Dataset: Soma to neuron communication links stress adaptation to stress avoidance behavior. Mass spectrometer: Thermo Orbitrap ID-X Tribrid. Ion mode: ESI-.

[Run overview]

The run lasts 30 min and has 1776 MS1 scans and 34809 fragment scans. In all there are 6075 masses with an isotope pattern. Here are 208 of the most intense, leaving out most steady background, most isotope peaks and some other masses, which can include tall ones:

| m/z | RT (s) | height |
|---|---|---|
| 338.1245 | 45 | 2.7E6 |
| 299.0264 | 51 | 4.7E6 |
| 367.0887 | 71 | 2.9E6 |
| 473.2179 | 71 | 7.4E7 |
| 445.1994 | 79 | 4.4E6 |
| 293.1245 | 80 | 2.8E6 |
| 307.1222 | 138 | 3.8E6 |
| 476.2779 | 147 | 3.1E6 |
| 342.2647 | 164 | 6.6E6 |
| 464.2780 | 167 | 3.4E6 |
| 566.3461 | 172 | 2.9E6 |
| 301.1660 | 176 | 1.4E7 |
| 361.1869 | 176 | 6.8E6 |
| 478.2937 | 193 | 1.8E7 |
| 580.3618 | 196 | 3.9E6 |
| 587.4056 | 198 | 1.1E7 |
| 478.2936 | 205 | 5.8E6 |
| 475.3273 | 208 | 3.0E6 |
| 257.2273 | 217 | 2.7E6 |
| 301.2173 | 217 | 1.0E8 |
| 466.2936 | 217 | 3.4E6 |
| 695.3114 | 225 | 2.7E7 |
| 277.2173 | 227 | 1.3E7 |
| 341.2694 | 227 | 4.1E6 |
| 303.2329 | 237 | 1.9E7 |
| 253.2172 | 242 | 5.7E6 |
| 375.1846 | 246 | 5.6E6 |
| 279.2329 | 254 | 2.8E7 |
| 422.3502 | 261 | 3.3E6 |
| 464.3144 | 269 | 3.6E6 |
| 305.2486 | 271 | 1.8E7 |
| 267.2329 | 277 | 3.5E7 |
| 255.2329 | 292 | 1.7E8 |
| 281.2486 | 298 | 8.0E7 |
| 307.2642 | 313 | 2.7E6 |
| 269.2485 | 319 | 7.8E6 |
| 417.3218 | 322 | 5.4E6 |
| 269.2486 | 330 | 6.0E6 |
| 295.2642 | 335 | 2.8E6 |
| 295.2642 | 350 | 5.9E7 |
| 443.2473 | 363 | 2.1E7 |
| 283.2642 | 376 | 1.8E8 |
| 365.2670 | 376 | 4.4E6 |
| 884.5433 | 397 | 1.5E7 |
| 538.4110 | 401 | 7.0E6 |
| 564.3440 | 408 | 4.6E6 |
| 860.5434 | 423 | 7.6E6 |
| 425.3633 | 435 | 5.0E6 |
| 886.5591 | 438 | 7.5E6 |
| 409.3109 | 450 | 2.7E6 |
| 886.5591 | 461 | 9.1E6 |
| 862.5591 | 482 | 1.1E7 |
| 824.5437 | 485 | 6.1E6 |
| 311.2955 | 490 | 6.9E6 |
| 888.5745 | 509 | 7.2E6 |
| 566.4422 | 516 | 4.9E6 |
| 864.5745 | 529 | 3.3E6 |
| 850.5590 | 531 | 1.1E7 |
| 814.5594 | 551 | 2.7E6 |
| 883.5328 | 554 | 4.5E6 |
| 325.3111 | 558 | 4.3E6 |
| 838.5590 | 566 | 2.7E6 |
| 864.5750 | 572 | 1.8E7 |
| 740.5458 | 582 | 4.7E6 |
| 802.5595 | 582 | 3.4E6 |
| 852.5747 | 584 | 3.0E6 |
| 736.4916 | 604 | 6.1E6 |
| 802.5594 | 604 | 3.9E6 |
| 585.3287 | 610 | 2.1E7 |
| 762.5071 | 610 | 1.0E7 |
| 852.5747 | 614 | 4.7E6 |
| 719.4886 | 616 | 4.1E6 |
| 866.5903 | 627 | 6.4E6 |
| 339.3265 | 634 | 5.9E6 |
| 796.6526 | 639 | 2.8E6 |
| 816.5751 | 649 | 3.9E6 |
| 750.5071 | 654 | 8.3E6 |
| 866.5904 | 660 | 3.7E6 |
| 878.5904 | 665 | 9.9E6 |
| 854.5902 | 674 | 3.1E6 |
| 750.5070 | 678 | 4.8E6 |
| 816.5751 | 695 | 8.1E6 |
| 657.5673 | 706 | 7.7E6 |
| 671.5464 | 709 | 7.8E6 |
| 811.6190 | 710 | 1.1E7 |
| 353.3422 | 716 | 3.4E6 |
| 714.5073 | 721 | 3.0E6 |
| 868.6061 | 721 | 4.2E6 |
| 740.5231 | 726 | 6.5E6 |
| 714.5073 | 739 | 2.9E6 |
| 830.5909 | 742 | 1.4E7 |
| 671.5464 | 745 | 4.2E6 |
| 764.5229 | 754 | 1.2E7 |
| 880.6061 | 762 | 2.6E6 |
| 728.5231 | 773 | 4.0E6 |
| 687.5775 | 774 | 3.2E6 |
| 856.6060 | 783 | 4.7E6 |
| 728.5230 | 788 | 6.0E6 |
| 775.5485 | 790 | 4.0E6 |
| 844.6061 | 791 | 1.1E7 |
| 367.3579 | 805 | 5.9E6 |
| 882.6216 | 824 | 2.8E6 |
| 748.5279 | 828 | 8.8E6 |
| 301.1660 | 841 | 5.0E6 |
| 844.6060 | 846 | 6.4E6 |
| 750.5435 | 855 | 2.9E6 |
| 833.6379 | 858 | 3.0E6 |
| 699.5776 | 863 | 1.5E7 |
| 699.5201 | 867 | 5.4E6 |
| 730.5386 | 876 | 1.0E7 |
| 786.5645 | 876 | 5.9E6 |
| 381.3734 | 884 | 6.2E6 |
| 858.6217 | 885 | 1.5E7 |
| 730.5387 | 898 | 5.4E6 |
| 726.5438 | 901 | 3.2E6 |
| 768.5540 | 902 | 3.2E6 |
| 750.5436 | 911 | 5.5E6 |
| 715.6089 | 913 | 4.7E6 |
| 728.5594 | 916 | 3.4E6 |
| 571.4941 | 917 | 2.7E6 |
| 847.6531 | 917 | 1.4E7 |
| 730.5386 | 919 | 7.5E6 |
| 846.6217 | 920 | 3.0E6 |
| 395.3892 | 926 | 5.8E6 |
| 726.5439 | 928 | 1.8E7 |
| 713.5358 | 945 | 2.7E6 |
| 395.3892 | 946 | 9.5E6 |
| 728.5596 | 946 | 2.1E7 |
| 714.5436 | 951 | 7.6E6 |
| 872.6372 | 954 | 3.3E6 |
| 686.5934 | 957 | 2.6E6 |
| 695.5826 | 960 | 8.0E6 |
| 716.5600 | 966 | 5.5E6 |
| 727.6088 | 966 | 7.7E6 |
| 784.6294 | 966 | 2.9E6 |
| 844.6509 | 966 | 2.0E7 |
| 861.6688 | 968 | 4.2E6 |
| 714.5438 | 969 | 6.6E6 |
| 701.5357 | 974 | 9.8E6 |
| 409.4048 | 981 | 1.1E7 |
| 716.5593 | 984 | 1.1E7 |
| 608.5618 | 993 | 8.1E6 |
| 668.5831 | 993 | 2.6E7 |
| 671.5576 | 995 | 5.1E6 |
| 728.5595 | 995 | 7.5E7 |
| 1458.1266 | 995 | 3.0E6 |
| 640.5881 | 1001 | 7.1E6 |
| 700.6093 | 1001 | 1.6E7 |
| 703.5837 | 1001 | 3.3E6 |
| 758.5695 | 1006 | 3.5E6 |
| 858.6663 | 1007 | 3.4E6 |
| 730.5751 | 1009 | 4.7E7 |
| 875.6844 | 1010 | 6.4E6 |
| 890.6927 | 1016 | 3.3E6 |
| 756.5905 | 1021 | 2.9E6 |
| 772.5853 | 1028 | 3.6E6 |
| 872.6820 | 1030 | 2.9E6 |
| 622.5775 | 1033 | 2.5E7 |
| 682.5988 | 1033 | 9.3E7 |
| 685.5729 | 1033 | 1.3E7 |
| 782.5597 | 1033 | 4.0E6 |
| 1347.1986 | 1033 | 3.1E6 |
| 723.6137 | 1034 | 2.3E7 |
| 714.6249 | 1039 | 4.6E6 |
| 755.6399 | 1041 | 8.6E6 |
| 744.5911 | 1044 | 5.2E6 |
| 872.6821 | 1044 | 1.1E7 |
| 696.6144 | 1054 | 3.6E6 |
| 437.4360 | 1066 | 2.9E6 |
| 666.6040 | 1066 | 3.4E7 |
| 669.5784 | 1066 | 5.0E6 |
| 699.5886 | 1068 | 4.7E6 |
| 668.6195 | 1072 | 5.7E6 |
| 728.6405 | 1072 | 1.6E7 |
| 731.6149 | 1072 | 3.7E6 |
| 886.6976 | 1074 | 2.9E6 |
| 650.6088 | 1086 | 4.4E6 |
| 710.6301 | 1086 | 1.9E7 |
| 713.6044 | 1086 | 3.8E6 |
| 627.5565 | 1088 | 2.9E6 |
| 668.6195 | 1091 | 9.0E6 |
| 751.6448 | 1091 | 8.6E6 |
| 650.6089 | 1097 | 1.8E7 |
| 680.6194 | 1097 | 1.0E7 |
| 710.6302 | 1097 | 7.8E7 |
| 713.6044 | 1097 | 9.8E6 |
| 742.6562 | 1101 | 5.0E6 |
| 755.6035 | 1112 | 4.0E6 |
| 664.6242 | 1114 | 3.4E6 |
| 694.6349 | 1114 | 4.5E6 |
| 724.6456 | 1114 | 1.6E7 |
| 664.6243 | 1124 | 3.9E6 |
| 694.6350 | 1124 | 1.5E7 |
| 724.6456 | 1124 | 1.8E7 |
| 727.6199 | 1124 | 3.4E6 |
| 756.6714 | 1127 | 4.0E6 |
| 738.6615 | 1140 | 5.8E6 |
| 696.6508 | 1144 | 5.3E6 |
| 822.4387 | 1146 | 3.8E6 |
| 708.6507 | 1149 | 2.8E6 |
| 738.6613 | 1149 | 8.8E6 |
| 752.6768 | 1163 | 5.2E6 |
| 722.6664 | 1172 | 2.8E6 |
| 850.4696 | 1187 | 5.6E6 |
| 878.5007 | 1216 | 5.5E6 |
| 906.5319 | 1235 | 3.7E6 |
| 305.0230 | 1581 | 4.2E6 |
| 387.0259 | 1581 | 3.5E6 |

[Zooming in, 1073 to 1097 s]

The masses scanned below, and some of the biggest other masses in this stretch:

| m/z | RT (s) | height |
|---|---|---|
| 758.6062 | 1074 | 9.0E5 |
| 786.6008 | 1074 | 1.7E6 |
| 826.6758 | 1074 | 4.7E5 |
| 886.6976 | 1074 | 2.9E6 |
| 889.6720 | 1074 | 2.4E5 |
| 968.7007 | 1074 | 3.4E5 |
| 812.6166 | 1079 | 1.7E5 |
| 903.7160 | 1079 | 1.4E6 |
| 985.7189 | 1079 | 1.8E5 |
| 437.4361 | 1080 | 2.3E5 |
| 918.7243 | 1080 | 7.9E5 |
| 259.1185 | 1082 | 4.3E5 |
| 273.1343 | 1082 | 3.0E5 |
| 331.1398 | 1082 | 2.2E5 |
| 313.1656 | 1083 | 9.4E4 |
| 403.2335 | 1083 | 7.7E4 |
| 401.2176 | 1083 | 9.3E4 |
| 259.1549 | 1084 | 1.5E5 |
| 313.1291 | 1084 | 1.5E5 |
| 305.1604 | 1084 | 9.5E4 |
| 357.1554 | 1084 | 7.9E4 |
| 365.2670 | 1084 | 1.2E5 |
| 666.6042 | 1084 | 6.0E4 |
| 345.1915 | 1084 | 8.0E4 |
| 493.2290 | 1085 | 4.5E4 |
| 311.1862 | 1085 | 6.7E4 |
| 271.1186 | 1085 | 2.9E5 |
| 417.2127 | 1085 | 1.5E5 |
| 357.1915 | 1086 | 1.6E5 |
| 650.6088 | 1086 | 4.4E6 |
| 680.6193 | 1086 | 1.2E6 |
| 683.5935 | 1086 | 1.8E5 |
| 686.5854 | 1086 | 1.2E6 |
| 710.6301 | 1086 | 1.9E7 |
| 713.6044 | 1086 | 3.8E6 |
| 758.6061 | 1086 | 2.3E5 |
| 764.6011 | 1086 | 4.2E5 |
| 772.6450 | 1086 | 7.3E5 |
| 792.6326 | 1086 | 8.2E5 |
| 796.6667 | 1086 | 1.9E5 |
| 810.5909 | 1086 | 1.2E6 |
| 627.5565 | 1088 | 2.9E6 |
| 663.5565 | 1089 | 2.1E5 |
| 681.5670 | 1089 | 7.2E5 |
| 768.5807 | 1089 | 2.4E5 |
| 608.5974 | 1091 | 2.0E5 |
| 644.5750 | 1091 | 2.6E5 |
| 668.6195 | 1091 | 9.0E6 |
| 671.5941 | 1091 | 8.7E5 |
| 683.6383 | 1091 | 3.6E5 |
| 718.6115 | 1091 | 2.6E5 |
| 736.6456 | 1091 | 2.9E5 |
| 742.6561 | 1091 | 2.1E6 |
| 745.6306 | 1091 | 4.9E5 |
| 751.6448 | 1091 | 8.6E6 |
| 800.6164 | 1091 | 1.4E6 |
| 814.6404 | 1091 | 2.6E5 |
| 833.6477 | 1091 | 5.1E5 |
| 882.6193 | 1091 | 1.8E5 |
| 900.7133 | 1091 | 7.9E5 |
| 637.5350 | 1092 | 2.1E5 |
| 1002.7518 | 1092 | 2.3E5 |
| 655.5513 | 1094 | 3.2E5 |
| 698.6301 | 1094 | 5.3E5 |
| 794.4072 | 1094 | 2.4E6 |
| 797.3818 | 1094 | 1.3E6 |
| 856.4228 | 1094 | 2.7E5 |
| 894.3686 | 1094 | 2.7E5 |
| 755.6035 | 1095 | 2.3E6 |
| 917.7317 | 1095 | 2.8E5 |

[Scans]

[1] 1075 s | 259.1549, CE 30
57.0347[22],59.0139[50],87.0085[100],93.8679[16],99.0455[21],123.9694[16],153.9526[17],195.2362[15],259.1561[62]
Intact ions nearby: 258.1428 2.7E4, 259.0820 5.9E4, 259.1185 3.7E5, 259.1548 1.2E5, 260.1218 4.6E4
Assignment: Composition C13H23O5-; not identified further. (p = 1.00).
Peak assignments: m/z 57.0347 C3H5O-; m/z 59.0139 C2H3O2-; m/z 87.0085 C3H3O3-; m/z 99.0455 C5H7O2-; m/z 259.1561 C13H23O5- precursor

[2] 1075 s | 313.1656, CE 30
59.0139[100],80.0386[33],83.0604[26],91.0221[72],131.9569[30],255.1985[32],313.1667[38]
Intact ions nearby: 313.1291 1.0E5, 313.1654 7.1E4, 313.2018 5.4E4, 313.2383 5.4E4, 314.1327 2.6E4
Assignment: Tentative composition C16H25O6-. This scan alone may not settle the call. The spectrum may be mixed.

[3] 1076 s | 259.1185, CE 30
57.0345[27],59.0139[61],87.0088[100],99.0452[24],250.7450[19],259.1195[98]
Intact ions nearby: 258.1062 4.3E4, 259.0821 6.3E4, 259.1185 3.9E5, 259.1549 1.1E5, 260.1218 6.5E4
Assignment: Composition C12H19O6-; not identified further. (p = 0.99).
Peak assignments: m/z 57.0345 C3H5O-; m/z 59.0139 C2H3O2-; m/z 87.0088 C3H3O3-; m/z 99.0452 C5H7O2-; m/z 259.1195 C12H19O6- precursor

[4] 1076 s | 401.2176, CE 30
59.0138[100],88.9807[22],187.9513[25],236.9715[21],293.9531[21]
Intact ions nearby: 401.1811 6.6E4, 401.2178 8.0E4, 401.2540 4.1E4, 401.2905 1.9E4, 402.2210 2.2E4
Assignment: Tentative composition C20H33O8-. (p = 0.89) The spectrum may be mixed.
Peak assignments: m/z 59.0138 C2H3O2-

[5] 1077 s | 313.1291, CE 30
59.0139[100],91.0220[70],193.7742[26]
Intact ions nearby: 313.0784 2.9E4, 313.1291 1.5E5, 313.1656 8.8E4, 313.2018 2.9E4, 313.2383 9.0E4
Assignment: Composition C15H21O7-; not identified further. This ion alone may not settle the call. (p = 0.96).
Peak assignments: m/z 59.0139 C2H3O2-

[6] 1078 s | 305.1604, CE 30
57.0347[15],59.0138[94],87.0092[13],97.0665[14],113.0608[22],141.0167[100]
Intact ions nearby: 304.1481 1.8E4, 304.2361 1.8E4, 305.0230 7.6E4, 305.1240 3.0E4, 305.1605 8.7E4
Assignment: Tentative composition C14H25O7-. This scan alone may not settle the call. (p = 0.79) The spectrum may be mixed.
Peak assignments: m/z 57.0347 C3H5O-; m/z 59.0138 C2H3O2-; m/z 87.0092 C3H3O3-; m/z 97.0665 C6H9O-; m/z 113.0608 C6H9O2-

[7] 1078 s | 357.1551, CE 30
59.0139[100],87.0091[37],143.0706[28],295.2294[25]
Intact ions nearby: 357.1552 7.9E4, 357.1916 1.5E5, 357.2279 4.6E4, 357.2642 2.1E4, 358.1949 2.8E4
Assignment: Composition C17H25O8-; not identified further. (p = 0.96).
Peak assignments: m/z 59.0139 C2H3O2-; m/z 87.0091 C3H3O3-; m/z 143.0706 C7H11O3-

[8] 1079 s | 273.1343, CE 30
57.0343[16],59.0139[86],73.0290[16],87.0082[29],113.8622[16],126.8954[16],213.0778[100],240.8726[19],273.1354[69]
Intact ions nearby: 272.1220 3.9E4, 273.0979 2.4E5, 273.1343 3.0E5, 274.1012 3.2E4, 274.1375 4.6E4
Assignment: Composition C13H21O6-; not identified further. (p = 1.00).
Peak assignments: m/z 57.0343 C3H5O-; m/z 59.0139 C2H3O2-; m/z 73.0290 C3H5O2-; m/z 87.0082 C3H3O3-; m/z 213.0778 C10H13O5- loss of C3H8O; m/z 273.1354 C13H21O6- precursor

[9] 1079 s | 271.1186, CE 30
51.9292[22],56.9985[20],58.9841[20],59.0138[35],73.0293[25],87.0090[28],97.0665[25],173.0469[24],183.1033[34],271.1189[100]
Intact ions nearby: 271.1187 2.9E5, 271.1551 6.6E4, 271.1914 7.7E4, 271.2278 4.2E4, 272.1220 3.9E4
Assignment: Composition C13H19O6-; not identified further. This scan alone may not settle the call. (p = 0.97).
Peak assignments: m/z 56.9985 C2HO2-; m/z 59.0138 C2H3O2-; m/z 73.0293 C3H5O2-; m/z 87.0090 C3H3O3-; m/z 97.0665 C6H9O-; m/z 183.1033 C10H15O3- loss of C3H4O3; m/z 271.1189 C13H19O6- precursor

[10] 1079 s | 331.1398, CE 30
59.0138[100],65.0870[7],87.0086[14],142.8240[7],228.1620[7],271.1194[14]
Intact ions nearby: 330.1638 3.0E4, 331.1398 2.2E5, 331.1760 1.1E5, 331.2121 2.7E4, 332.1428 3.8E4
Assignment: Composition C15H23O8-; not identified further. (p = 0.99).
Peak assignments: m/z 59.0138 C2H3O2-; m/z 87.0086 C3H3O3-; m/z 271.1194 C13H19O6- loss of C2H4O2

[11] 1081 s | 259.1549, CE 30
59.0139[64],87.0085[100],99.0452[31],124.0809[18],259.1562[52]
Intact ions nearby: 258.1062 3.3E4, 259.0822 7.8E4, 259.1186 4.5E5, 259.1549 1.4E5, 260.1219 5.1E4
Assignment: Composition C13H23O5-; not identified further. (p = 1.00).
Peak assignments: m/z 59.0139 C2H3O2-; m/z 87.0085 C3H3O3-; m/z 99.0452 C5H7O2-; m/z 259.1562 C13H23O5- precursor

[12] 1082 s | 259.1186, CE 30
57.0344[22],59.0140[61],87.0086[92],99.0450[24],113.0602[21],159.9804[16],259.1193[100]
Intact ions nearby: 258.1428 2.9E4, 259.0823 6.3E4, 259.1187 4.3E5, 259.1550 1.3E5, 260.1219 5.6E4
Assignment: Composition C12H19O6-; not identified further. (p = 1.00).
Peak assignments: m/z 57.0344 C3H5O-; m/z 59.0140 C2H3O2-; m/z 87.0086 C3H3O3-; m/z 99.0450 C5H7O2-; m/z 113.0602 C6H9O2-; m/z 259.1193 C12H19O6- precursor

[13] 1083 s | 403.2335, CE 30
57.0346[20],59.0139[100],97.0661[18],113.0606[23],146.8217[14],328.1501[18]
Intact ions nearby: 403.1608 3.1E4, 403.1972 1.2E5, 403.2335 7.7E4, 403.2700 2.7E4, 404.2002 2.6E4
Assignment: Composition C20H35O8-; not identified further. (p = 0.98).
Peak assignments: m/z 57.0346 C3H5O-; m/z 59.0139 C2H3O2-; m/z 97.0661 C6H9O-; m/z 113.0606 C6H9O2-

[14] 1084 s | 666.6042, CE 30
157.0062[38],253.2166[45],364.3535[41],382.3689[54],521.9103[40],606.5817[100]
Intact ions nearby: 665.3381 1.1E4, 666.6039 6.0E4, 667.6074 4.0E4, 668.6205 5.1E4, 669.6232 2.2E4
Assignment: Composition C41H80NO5-; not identified further. (p = 0.99). Class: Sphingolipids.
Peak assignments: m/z 253.2166 C16H29O2-; m/z 382.3689 C24H48NO2-; m/z 606.5817 C39H76NO3- loss of C2H4O2

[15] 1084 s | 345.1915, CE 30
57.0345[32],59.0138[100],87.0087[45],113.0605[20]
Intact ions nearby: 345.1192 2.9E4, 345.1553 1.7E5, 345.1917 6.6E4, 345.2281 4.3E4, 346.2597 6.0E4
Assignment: Composition C17H29O7-; not identified further. (p = 0.98).
Peak assignments: m/z 57.0345 C3H5O-; m/z 59.0138 C2H3O2-; m/z 87.0087 C3H3O3-; m/z 113.0605 C6H9O2-

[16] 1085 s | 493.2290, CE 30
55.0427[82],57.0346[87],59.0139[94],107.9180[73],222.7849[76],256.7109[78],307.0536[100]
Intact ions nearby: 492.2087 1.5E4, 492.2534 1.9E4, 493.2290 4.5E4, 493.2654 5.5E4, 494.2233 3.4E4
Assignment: Tentative composition C22H37O12-. This ion alone may not settle the call. Much of the strong signal is not assigned to this ion. The spectrum may be mixed.

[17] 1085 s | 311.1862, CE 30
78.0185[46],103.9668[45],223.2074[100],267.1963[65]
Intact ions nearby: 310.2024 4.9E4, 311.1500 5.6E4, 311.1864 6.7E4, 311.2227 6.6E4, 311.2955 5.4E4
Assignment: Composition C17H27O5-; not identified further. (p = 0.94).
Peak assignments: m/z 223.2074 C15H27O- loss of C2O4; m/z 267.1963 C16H27O3- loss of CO2

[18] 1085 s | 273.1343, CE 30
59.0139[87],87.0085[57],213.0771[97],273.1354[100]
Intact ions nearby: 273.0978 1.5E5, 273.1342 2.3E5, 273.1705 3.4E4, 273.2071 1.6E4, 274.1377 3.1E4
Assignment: Composition C13H21O6-; not identified further. (p = 0.99).
Peak assignments: m/z 59.0139 C2H3O2-; m/z 87.0085 C3H3O3-; m/z 213.0771 C10H13O5- loss of C3H8O; m/z 273.1354 C13H21O6- precursor

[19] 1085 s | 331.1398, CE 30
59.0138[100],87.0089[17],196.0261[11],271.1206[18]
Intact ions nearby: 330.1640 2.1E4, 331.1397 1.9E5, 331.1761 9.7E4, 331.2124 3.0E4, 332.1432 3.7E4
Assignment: Composition C15H23O8-; not identified further. (p = 0.99).
Peak assignments: m/z 59.0138 C2H3O2-; m/z 87.0089 C3H3O3-

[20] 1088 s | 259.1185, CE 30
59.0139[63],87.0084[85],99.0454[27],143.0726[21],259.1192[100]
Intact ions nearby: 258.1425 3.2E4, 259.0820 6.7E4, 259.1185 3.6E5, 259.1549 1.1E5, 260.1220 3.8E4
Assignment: Composition C12H19O6-; not identified further. (p = 1.00).
Peak assignments: m/z 59.0139 C2H3O2-; m/z 87.0084 C3H3O3-; m/z 99.0454 C5H7O2-; m/z 259.1192 C12H19O6- precursor

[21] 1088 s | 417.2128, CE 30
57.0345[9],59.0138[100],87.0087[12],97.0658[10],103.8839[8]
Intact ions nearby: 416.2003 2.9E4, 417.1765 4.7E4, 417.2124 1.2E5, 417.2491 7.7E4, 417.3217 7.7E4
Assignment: Composition C20H33O9-; not identified further. (p = 0.97).
Peak assignments: m/z 57.0345 C3H5O-; m/z 59.0138 C2H3O2-; m/z 87.0087 C3H3O3-; m/z 97.0658 C6H9O-

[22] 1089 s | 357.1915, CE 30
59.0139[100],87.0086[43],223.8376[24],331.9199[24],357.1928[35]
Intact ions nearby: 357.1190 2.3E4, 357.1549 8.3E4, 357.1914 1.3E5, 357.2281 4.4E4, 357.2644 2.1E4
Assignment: Composition C18H29O7-; not identified further. (p = 0.93).
Peak assignments: m/z 59.0139 C2H3O2-; m/z 87.0086 C3H3O3-; m/z 357.1928 C18H29O7- precursor

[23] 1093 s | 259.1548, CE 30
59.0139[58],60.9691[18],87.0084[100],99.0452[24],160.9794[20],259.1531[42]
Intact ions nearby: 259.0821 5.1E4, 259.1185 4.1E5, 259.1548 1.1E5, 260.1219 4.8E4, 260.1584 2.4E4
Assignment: Ion C13H23O5-, likely [M-H]- of C13H24O5; structure open. (p = 0.73) The spectrum may be mixed.
Peak assignments: m/z 59.0139 C2H3O2-; m/z 87.0084 C3H3O3-; m/z 99.0452 C5H7O2-; m/z 259.1531 C13H23O5- precursor

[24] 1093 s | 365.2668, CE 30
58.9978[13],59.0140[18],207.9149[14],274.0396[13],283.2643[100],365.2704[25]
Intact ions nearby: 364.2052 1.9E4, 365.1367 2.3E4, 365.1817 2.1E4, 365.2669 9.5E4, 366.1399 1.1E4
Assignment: Formula candidates: C20H36F3O2- 0.12. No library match.

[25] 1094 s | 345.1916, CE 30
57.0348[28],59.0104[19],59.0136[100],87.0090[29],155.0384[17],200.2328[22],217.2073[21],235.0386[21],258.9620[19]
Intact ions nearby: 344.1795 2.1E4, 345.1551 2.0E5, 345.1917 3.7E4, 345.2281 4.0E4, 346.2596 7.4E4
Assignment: Composition C17H29O7-; not identified further. This scan alone may not settle the call. (p = 0.94) The spectrum may be mixed.
Peak assignments: m/z 57.0348 C3H5O-; m/z 59.0136 C2H3O2-; m/z 87.0090 C3H3O3-

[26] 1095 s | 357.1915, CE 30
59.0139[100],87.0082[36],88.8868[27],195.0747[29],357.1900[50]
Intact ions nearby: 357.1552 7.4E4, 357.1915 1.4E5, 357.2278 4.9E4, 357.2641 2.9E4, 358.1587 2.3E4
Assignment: Composition C18H29O7-; not identified further. (p = 0.92).
Peak assignments: m/z 59.0139 C2H3O2-; m/z 87.0082 C3H3O3-; m/z 357.1900 C18H29O7- precursor

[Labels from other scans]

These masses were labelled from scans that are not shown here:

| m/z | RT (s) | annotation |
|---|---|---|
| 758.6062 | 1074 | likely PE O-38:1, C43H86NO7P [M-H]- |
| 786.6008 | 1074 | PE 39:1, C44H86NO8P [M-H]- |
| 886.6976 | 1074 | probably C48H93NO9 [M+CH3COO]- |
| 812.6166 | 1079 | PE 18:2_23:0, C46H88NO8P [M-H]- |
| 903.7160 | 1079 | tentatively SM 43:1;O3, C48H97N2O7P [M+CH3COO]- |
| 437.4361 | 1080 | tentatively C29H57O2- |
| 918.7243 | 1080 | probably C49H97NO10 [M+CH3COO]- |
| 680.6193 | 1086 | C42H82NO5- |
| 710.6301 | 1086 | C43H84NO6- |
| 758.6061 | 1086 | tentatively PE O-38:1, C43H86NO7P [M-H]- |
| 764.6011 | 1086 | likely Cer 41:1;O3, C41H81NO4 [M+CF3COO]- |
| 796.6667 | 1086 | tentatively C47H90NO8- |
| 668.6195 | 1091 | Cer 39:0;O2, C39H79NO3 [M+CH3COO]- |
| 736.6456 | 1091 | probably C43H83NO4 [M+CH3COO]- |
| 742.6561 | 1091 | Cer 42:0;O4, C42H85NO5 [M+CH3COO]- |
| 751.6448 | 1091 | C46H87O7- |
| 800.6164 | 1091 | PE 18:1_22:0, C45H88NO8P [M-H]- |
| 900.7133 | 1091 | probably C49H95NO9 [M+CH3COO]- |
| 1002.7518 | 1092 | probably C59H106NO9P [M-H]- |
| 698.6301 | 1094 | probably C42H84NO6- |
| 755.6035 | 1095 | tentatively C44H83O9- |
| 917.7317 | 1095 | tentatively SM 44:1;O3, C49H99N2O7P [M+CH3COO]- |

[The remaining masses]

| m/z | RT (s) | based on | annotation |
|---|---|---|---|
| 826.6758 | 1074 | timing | probably [M-H]- of the molecule that gives 886.6976 (C48H93NO9) |
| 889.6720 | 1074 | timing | probably [M+NO3]- of the molecule that gives 886.6976 (C48H93NO9) |
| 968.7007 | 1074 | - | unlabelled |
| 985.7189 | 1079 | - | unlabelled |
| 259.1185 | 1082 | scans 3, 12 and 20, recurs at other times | C12H19O6- (perhaps background, or a peak's tail) |
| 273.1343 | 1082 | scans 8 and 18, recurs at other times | C13H21O6- (perhaps background, or a peak's tail) |
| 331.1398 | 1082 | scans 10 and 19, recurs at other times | C15H23O8- (perhaps background, or a peak's tail) |
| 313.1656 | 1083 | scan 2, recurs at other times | tentatively C16H25O6- (the spectrum may be mixed) (perhaps background, or a peak's tail) |
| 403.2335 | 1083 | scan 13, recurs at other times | C20H35O8- (perhaps background, or a peak's tail) |
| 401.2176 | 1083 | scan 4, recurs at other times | tentatively C20H33O8- (the spectrum may be mixed) (perhaps background, or a peak's tail) |
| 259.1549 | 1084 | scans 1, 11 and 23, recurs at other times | probably C13H24O5 [M-H]- (the spectrum may be mixed) (perhaps background, or a peak's tail) |
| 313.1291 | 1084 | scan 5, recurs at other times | probably C15H21O7- (perhaps background, or a peak's tail) |
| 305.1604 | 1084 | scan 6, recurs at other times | tentatively C14H25O7- (the spectrum may be mixed) (perhaps background, or a peak's tail) |
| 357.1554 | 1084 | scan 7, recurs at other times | C17H25O8- (perhaps background, or a peak's tail) |
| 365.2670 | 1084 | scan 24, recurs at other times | unlabelled (perhaps background, or a peak's tail) |
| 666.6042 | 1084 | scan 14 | C41H80NO5- |
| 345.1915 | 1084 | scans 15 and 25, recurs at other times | C17H29O7- (perhaps background, or a peak's tail) |
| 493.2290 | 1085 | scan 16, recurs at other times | tentatively C22H37O12- (the spectrum may be mixed) (perhaps background, or a peak's tail) |
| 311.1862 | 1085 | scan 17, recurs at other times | C17H27O5- (perhaps background, or a peak's tail) |
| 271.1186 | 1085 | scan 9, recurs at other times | probably C13H19O6- (perhaps background, or a peak's tail) |
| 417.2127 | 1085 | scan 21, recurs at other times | C20H33O9- (perhaps background, or a peak's tail) |
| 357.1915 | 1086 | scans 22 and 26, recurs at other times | C18H29O7- (perhaps background, or a peak's tail) |
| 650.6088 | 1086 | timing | probably [M-H]- of the molecule that gives 764.6011 (likely Cer 41:1;O3) |
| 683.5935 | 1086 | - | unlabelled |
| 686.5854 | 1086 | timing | probably [M+Cl]- of the molecule that gives 764.6011 (likely Cer 41:1;O3) |
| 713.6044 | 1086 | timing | probably [M+NO3]- of the molecule that gives 764.6011 (likely Cer 41:1;O3) |
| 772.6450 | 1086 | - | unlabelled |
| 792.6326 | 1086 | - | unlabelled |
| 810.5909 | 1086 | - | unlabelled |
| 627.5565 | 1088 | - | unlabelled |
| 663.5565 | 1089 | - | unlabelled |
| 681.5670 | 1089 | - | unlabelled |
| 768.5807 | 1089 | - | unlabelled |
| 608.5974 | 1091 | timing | probably [M-H]- of the molecule that gives 668.6195 (Cer 39:0;O2) |
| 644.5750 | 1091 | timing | probably [M+Cl]- of the molecule that gives 668.6195 (Cer 39:0;O2) |
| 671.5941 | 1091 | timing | probably [M+NO3]- of the molecule that gives 668.6195 (Cer 39:0;O2) |
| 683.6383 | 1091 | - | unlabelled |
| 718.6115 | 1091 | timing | probably [M+Cl]- of the molecule that gives 742.6561 (Cer 42:0;O4) |
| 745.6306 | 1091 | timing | probably [M+NO3]- of the molecule that gives 742.6561 (Cer 42:0;O4) |
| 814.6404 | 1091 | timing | probably [M+NO3]- of the molecule that gives 751.6448 (C46H88O7) |
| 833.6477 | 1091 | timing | probably [M-H+CH3COONa]- of the molecule that gives 751.6448 (C46H88O7) |
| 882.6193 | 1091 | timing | probably [M-H+CH3COONa]- of the molecule that gives 800.6164 (PE 18:1_22:0) |
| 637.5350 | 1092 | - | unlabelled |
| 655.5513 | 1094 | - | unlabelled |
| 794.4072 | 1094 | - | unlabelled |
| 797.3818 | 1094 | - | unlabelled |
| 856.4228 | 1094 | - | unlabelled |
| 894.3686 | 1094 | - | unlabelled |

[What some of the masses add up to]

- At 1074 s, 3 masses probably come from one molecule, C48H93NO9: 886.6976 [M+CH3COO]-, 826.6758 [M-H]- and 889.6720 [M+NO3]-.
- At 1086 s, 4 masses probably come from one molecule, likely Cer 41:1;O3 (C41H81NO4): 764.6011 [M+CF3COO]-, 650.6088 [M-H]-, 686.5854 [M+Cl]- and 713.6044 [M+NO3]-.
- At 1091 s, 4 masses probably come from one molecule, Cer 39:0;O2 (C39H79NO3): 668.6195 [M+CH3COO]-, 608.5974 [M-H]-, 644.5750 [M+Cl]- and 671.5941 [M+NO3]-.
- At 1091 s, 3 masses probably come from one molecule, Cer 42:0;O4 (C42H85NO5): 742.6561 [M+CH3COO]-, 718.6115 [M+Cl]- and 745.6306 [M+NO3]-.
- At 1091 s, 2 masses probably come from one molecule, PE 18:1_22:0 (C45H88NO8P): 800.6164 [M-H]- and 882.6193 [M-H+CH3COONa]-.
- At 1091 s, 3 masses probably come from one molecule, C46H88O7: 751.6448 [M-H]-, 814.6404 [M+NO3]- and 833.6477 [M-H+CH3COONa]-.